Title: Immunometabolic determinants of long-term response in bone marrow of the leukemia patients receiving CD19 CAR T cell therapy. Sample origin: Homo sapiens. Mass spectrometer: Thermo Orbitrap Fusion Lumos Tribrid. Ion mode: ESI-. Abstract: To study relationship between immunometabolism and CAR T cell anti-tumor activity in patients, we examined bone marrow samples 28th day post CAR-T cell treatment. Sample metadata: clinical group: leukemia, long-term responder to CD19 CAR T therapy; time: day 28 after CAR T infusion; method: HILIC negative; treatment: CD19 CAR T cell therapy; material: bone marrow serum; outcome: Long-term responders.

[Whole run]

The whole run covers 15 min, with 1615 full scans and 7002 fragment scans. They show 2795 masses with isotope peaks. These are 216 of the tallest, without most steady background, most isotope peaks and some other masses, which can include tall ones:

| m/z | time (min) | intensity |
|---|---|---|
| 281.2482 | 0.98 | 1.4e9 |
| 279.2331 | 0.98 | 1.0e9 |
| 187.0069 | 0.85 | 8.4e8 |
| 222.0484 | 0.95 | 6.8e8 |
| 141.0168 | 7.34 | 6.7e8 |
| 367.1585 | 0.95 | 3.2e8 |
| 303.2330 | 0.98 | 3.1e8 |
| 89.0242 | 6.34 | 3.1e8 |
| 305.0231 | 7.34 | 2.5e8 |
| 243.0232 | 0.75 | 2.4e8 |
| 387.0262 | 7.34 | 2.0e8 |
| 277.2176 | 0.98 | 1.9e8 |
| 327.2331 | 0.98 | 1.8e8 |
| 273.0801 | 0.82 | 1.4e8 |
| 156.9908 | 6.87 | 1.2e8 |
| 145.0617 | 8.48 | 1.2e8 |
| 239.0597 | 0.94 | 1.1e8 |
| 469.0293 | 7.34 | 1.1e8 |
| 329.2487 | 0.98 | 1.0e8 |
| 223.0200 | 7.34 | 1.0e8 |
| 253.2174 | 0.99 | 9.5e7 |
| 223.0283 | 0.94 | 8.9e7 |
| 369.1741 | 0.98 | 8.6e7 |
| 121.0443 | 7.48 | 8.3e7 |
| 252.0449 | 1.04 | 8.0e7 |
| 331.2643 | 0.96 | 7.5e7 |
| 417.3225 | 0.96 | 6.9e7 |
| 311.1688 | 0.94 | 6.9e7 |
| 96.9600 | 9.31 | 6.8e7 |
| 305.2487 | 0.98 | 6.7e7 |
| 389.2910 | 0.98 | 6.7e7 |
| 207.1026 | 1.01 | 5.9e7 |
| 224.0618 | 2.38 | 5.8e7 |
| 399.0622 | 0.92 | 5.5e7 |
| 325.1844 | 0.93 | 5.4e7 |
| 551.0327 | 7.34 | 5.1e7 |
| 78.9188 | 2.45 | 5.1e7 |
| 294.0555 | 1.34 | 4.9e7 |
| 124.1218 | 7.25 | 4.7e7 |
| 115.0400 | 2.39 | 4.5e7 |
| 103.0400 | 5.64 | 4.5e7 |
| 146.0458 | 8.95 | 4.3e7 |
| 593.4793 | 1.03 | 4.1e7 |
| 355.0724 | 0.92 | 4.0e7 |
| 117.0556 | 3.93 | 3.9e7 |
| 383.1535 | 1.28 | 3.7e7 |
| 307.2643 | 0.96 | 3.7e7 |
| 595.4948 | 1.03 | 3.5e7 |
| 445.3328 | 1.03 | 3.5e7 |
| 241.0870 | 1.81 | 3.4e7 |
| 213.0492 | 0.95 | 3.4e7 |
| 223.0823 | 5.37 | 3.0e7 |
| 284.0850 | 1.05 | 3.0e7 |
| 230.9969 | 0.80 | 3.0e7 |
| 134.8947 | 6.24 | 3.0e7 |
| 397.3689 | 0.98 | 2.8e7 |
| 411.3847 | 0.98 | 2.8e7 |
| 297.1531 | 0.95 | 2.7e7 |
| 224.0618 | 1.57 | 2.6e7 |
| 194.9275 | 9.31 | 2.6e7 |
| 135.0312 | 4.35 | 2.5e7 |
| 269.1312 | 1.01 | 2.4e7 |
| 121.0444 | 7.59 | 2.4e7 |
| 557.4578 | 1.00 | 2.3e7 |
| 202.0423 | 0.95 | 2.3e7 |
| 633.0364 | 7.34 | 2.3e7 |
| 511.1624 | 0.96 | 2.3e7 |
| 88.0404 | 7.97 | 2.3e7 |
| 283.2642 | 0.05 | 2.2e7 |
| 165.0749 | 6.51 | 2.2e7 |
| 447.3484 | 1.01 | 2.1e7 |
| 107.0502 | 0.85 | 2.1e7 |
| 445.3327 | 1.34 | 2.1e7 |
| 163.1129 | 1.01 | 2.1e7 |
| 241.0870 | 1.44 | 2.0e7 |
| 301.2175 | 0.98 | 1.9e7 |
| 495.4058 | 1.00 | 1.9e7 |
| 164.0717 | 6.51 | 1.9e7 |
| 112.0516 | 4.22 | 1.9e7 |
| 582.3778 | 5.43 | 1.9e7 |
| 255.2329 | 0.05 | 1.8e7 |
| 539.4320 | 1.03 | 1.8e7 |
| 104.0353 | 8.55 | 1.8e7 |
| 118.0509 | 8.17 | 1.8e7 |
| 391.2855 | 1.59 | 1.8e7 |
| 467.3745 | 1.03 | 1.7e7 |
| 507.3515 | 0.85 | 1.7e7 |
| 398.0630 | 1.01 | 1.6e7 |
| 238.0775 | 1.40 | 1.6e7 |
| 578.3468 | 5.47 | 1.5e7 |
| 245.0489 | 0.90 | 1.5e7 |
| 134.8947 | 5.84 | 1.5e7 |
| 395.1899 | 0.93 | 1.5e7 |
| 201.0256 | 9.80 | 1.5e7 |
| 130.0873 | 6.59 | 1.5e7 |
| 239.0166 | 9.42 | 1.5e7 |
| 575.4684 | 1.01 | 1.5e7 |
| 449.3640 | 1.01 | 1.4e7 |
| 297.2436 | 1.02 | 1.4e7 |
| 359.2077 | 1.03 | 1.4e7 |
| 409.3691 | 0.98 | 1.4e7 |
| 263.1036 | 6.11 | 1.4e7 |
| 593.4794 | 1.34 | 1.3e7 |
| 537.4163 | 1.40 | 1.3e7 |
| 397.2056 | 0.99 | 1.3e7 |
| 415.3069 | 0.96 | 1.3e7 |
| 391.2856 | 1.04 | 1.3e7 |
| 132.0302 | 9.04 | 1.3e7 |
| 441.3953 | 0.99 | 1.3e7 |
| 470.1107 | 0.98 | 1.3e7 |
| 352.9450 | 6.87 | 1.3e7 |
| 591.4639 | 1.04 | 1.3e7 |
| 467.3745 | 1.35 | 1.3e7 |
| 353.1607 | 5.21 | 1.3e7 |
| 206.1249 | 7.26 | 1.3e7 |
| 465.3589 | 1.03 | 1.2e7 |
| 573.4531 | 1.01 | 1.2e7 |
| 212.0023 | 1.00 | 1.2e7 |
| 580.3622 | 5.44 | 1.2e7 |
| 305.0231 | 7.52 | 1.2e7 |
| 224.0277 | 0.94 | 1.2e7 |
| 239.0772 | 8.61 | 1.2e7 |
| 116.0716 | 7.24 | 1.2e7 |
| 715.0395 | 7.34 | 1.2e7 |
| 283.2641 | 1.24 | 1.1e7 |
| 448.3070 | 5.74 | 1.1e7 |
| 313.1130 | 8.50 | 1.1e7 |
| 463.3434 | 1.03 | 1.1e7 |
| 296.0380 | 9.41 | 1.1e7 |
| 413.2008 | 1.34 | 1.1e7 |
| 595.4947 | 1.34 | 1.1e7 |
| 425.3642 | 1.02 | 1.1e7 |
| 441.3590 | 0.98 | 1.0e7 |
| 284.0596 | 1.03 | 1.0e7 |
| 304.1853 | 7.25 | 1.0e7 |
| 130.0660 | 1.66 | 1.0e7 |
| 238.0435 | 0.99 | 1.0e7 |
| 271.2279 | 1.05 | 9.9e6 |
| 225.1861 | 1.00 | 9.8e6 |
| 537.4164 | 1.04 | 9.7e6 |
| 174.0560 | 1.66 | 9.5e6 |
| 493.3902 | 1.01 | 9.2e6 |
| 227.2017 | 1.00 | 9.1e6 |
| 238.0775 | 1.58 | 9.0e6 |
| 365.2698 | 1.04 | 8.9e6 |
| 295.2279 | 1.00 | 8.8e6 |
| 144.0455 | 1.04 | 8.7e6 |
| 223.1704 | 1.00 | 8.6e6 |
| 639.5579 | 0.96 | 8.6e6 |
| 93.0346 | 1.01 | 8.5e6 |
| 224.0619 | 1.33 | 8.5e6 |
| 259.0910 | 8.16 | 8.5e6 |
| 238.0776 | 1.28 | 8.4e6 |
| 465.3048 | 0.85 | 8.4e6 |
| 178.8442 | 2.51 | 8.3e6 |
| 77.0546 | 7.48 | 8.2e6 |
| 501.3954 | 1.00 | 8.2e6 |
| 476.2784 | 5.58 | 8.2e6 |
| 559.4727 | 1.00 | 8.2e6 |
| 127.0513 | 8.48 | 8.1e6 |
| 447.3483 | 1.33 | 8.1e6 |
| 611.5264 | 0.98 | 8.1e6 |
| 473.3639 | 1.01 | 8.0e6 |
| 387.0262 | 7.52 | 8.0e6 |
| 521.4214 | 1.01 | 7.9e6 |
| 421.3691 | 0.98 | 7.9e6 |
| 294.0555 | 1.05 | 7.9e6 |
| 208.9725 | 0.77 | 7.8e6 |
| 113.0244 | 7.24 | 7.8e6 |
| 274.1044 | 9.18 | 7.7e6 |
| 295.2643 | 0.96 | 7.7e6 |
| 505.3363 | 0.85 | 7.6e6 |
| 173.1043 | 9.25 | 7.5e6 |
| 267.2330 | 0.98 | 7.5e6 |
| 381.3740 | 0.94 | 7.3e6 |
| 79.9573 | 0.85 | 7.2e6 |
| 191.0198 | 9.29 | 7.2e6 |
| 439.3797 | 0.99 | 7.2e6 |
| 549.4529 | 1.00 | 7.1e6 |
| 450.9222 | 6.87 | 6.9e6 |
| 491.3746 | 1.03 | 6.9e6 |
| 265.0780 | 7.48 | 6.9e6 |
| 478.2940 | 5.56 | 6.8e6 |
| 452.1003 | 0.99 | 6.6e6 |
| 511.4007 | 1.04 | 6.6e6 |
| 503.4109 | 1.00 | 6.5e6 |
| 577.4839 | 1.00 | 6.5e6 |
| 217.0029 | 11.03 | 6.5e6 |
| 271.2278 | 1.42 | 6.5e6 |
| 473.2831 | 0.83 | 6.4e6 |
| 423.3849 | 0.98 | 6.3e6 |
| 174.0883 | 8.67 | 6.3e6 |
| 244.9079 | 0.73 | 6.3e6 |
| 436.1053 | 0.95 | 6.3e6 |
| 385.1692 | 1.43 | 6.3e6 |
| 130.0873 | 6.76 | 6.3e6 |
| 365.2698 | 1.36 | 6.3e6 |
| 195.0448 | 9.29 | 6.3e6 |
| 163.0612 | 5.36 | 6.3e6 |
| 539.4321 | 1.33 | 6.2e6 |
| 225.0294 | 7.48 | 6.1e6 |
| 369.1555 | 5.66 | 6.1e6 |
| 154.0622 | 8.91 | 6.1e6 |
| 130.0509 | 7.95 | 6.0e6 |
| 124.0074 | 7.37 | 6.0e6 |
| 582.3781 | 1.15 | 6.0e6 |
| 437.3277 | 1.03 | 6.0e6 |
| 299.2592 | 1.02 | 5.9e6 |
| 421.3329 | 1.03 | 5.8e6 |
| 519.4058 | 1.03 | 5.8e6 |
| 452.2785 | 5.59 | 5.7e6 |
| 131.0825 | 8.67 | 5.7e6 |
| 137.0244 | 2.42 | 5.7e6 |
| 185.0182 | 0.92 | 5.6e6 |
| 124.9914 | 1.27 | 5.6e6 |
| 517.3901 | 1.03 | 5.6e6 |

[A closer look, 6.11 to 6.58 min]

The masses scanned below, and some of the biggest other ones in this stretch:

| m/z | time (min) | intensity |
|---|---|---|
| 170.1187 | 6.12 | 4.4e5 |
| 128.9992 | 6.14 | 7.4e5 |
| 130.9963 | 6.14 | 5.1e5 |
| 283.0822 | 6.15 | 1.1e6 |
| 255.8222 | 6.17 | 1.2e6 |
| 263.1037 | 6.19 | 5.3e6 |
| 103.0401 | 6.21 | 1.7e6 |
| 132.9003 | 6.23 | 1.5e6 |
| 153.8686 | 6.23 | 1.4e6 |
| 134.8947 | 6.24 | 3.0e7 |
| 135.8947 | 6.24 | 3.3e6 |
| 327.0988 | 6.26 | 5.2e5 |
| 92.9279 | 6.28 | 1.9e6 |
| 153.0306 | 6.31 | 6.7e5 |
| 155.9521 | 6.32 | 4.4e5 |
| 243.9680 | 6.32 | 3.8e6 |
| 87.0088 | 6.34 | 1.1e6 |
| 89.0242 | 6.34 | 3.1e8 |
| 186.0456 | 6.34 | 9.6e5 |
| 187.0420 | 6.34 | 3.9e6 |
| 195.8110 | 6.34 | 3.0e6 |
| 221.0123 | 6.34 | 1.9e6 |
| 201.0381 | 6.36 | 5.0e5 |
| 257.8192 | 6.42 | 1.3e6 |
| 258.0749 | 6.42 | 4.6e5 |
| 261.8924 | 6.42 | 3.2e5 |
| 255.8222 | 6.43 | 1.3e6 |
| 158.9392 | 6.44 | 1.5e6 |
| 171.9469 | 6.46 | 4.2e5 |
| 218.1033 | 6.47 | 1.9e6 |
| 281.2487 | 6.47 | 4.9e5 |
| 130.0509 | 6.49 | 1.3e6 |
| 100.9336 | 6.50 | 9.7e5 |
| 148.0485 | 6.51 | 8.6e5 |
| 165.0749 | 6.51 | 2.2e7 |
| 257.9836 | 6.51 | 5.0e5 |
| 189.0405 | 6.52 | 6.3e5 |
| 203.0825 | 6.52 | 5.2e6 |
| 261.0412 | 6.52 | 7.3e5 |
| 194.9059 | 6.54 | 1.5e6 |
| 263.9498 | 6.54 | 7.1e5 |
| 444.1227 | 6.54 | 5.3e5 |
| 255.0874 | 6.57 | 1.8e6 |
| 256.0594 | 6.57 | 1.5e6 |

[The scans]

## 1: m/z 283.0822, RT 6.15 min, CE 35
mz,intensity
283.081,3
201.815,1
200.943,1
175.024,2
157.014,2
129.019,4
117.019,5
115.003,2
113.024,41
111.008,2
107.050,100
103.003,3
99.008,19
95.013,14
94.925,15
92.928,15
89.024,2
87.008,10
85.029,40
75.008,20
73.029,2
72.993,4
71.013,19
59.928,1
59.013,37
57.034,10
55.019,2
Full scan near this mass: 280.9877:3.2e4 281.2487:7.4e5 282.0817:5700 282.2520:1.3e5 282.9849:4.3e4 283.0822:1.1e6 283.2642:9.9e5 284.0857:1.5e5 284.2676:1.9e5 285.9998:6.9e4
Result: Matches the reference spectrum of P-cresol glucuronide. Formula C13H16O7, ion [M-H]-, structure Cc1ccc(OC2OC(C(=O)O)C(O)C(O)C2O)cc1. Stereochemistry is not determined. Class: Organic oxygen compounds / Organooxygen compounds.
Assigned peaks:
- 55.019: C3H3O-
- 57.034: C3H5O-
- 59.013: C2H3O2-
- 71.013: C3H3O2-
- 72.993: C2HO3-
- 73.029: C3H5O2-
- 75.008: C2H3O3-
- 85.029: C4H5O2-
- 87.008: C3H3O3-
- 89.024: C3H5O3-
- 95.013: C5H3O2-
- 99.008: C4H3O3-
- 103.003: C3H3O4-
- 107.050: C7H7O-
- 111.008: C5H3O3-
- 113.024: C5H5O3-
- 115.003: C4H3O4-
- 117.019: C4H5O4-
- 129.019: C5H5O4-
- 157.014: C6H5O5-
- 175.024: C6H7O6-
- 283.081: precursor

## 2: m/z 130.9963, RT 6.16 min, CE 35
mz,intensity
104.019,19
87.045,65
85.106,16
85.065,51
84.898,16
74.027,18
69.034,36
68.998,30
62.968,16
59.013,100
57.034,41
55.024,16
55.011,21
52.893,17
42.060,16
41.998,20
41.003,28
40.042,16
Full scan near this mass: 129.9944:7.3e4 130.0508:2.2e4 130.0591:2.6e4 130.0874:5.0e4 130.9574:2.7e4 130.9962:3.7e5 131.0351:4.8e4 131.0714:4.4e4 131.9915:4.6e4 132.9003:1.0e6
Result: By mass alone: 59.013 C2H3O2-, 41.003 C2HO-.

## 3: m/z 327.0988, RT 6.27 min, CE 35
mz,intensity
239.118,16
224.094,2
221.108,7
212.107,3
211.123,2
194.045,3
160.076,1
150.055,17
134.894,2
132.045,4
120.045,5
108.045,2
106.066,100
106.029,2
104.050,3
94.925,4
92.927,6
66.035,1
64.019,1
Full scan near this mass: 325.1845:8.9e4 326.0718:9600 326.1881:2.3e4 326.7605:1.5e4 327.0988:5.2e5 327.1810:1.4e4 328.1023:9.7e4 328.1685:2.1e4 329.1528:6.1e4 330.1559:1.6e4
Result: Tentative composition C17H15N2O5-. Estimated probability 0.51.
Assigned peaks:
- 106.066: C7H8N-
- 120.045: C7H6NO-
- 150.055: C8H8NO2-
- 221.108: C15H13N2-
- 239.118: C15H15N2O- (C2O4 lost)

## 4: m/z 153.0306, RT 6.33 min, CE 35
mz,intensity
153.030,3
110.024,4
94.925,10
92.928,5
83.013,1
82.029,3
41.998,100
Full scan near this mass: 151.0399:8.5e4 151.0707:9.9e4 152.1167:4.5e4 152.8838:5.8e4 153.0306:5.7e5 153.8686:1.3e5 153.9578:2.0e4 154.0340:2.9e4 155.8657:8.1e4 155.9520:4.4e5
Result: The ion is C6H5N2O3-. Estimated probability 0.99.
Assigned peaks:
- 41.998: CNO-
- 110.024: C5H4NO2- (HNCO lost)
- 153.030: precursor

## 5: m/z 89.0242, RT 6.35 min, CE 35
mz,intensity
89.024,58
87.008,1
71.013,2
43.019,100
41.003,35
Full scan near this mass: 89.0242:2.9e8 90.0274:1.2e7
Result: The ion is C3H5O3-. Estimated probability 1.00.
Assigned peaks:
- 41.003: C2HO- (CH4O2 lost)
- 43.019: C2H3O- (CH2O2 lost)
- 89.024: precursor

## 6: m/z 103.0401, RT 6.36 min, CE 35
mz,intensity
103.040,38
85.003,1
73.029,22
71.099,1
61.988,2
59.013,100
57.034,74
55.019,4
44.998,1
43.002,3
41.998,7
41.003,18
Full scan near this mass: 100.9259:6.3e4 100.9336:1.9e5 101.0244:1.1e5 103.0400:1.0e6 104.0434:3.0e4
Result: The ion is C4H7O3-. Estimated probability 1.00.
Assigned peaks:
- 41.003: C2HO- (C2H6O2 lost)
- 55.019: C3H3O- (CH4O2 lost)
- 57.034: C3H5O- (CH2O2 lost)
- 59.013: C2H3O2- (C2H4O lost)
- 73.029: C3H5O2- (CH2O lost)
- 103.040: precursor

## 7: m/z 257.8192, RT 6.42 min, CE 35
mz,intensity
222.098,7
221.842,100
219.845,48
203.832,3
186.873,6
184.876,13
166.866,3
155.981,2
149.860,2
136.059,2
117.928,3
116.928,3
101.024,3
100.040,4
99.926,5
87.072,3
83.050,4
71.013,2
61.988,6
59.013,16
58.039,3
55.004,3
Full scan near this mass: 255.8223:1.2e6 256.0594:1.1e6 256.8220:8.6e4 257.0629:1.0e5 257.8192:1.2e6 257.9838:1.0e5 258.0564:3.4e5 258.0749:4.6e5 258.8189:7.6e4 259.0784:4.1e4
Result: Reads as inorganic or metal-containing ion. Estimated probability 0.80.

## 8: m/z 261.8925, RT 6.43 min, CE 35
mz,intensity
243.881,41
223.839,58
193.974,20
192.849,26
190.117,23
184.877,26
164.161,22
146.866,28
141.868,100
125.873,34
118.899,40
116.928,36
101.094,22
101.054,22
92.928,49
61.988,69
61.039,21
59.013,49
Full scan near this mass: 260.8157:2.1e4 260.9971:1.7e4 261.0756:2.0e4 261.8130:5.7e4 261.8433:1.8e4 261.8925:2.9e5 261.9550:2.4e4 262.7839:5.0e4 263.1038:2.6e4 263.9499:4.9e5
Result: Reads as inorganic or metal-containing ion. Estimated probability 0.65.

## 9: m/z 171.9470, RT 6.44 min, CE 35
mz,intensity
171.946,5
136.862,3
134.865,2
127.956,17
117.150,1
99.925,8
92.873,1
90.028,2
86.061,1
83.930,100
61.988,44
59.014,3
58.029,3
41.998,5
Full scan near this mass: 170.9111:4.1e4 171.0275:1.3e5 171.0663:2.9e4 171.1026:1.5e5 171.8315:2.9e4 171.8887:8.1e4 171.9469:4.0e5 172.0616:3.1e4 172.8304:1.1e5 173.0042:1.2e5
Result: Reads as inorganic or metal-containing ion. Estimated probability 0.80.

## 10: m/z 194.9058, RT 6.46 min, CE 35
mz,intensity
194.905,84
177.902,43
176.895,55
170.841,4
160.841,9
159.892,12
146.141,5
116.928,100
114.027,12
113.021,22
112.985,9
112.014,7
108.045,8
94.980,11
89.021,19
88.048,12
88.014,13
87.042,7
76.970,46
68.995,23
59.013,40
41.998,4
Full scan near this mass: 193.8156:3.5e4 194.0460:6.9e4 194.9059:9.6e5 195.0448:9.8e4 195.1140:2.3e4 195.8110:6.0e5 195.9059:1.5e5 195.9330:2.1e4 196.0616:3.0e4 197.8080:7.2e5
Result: Likely iron adduct ion: FeC2H3O5S-. A better scan would help confirm this. Estimated probability 0.77.

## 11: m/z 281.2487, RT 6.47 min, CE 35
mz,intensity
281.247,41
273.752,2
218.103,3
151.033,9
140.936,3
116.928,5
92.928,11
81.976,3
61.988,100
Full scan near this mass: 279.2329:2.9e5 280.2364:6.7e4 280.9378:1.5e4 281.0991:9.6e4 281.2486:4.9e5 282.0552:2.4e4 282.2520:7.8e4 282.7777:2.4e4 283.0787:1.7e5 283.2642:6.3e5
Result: Tentative composition C18H33O2-. Much of the strong signal is not assigned to this ion.

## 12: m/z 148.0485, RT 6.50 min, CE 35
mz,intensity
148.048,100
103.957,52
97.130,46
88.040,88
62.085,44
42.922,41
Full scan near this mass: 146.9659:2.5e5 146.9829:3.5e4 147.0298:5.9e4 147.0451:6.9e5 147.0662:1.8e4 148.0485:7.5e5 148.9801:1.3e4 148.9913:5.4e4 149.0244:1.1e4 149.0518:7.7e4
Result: Tentative composition C9H7O2-. The selected precursor is its M+1 isotope peak.

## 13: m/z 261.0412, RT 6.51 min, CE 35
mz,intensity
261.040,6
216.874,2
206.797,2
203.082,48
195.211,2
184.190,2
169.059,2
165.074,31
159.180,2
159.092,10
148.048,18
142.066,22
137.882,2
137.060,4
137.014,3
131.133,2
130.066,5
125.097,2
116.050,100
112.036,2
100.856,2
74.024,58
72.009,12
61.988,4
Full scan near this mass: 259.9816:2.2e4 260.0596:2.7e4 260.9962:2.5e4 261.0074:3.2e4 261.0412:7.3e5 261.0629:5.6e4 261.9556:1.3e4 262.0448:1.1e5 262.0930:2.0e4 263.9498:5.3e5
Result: By mass alone: 142.066 C10H8N-, 130.066 C9H8N-, 116.050 C8H6N-, 74.024 C2H4NO2-, 72.009 C2H2NO2-. Commonly read as 74.024 (glycinate), though other structures fit.

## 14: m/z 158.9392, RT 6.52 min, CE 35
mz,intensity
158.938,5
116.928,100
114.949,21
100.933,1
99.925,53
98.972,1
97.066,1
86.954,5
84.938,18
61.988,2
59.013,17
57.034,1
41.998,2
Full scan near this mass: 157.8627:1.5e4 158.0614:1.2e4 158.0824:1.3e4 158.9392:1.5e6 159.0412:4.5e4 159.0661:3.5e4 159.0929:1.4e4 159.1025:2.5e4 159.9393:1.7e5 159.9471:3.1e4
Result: Reads as inorganic or metal-containing ion. Estimated probability 0.80.

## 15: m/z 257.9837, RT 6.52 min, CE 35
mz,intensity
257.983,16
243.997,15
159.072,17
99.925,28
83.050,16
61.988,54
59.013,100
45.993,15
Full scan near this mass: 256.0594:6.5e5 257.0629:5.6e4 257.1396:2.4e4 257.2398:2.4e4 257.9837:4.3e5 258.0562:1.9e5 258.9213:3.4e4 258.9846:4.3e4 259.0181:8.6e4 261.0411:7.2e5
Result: Unknown.

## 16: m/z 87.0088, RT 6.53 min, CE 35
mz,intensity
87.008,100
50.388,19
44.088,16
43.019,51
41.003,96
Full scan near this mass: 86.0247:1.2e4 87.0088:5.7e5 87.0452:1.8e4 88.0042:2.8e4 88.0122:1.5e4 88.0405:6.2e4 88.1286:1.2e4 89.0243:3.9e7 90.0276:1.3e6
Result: The ion is C3H3O3-. Estimated probability 1.00.
Assigned peaks:
- 41.003: C2HO- (CH2O2 lost)
- 43.019: C2H3O- (CO2 lost)
- 87.008: precursor

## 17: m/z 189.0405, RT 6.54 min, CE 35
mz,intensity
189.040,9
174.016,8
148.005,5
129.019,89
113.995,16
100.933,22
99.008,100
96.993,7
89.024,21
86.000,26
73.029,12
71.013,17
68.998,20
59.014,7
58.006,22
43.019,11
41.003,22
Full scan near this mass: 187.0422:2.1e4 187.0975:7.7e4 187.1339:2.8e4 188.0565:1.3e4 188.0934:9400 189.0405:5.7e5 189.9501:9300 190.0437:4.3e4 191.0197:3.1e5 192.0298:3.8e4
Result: The ion is C7H9O6-. A better scan would help confirm this. Estimated probability 0.96.
Assigned peaks:
- 41.003: C2HO-
- 43.019: C2H3O-
- 59.014: C2H3O2-
- 68.998: C3HO2-
- 71.013: C3H3O2-
- 73.029: C3H5O2-
- 89.024: C3H5O3-
- 96.993: C4HO3- (C3H8O3 lost)
- 99.008: C4H3O3- (C3H6O3 lost)
- 113.995: C4H2O4-•
- 129.019: C5H5O4- (C2H4O2 lost)
- 189.040: precursor

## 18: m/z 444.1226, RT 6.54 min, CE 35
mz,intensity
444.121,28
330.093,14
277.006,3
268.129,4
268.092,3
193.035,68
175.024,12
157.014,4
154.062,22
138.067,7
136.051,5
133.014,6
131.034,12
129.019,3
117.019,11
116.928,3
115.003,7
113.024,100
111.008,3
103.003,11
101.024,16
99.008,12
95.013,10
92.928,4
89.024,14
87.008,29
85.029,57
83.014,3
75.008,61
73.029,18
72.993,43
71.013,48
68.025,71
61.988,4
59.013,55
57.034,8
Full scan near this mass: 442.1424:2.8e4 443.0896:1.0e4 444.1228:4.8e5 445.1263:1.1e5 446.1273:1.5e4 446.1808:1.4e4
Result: By mass alone: 154.062 C6H8N3O2-, 138.067 C6H8N3O-, 131.034 C5H7O4-, 117.019 C4H5O4-, 115.003 C4H3O4-, 113.024 C5H5O3-, 103.003 C3H3O4-, 101.024 C4H5O3-, 99.008 C4H3O3-, 95.013 C5H3O2-, 89.024 C3H5O3-, 87.008 C3H3O3-, 85.029 C4H5O2-, 75.008 C2H3O3-, 73.029 C3H5O2-, 72.993 C2HO3-, 71.013 C3H3O2-, 68.025 C2H2N3-, 59.013 C2H3O2-, 57.034 C3H5O-. Commonly read as 113.024 (hexuronic acid or hexose fragment), though other structures fit.

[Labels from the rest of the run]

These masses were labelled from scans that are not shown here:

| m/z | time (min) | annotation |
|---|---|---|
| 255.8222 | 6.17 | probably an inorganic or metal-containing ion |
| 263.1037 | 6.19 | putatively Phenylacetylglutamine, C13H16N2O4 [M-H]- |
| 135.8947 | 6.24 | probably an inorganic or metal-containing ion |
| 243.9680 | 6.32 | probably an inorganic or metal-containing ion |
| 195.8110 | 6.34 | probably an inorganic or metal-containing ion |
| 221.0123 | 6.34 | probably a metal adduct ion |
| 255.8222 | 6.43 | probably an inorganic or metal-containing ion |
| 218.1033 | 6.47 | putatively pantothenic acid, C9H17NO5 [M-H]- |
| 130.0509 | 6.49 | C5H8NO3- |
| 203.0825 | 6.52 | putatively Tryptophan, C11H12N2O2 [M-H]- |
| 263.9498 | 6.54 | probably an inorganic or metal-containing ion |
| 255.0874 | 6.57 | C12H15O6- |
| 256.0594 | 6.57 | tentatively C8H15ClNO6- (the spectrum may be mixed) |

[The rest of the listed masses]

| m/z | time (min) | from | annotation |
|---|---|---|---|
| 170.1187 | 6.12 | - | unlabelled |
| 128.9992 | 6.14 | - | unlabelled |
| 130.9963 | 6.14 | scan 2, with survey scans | probably an isotope peak of 128.9992 |
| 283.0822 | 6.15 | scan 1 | putatively P-cresol glucuronide or an isomer, C13H16O7 [M-H]- |
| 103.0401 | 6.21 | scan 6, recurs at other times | C4H7O3- (perhaps background, or a peak's tail) |
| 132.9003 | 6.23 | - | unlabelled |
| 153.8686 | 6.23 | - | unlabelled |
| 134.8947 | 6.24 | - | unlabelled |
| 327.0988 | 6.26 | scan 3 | tentatively C17H15N2O5- |
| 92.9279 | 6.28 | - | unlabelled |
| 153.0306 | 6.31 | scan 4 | C6H5N2O3- |
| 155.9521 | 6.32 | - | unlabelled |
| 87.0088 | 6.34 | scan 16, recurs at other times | C3H3O3- (perhaps background, or a peak's tail) |
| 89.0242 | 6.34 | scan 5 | C3H5O3- |
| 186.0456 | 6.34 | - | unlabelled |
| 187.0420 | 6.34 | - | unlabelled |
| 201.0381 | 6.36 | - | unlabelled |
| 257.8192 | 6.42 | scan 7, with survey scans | probably an isotope peak of 255.8222 |
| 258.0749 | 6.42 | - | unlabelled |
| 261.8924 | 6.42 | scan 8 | probably an inorganic or metal-containing ion |
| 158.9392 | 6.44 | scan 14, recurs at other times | probably an inorganic or metal-containing ion (perhaps background, or a peak's tail) |
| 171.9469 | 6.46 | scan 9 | probably an inorganic or metal-containing ion |
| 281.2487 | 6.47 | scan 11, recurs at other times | tentatively C18H33O2- (the spectrum may be mixed) (perhaps background, or a peak's tail) |
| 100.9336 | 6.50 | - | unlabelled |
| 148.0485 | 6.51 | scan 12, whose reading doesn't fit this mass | unlabelled |
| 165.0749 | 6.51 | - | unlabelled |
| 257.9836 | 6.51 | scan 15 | unlabelled |
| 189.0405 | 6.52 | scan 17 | probably C7H9O6- |
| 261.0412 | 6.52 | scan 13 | unlabelled |
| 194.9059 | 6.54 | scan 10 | probably an iron adduct ion |
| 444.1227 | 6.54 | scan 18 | unlabelled |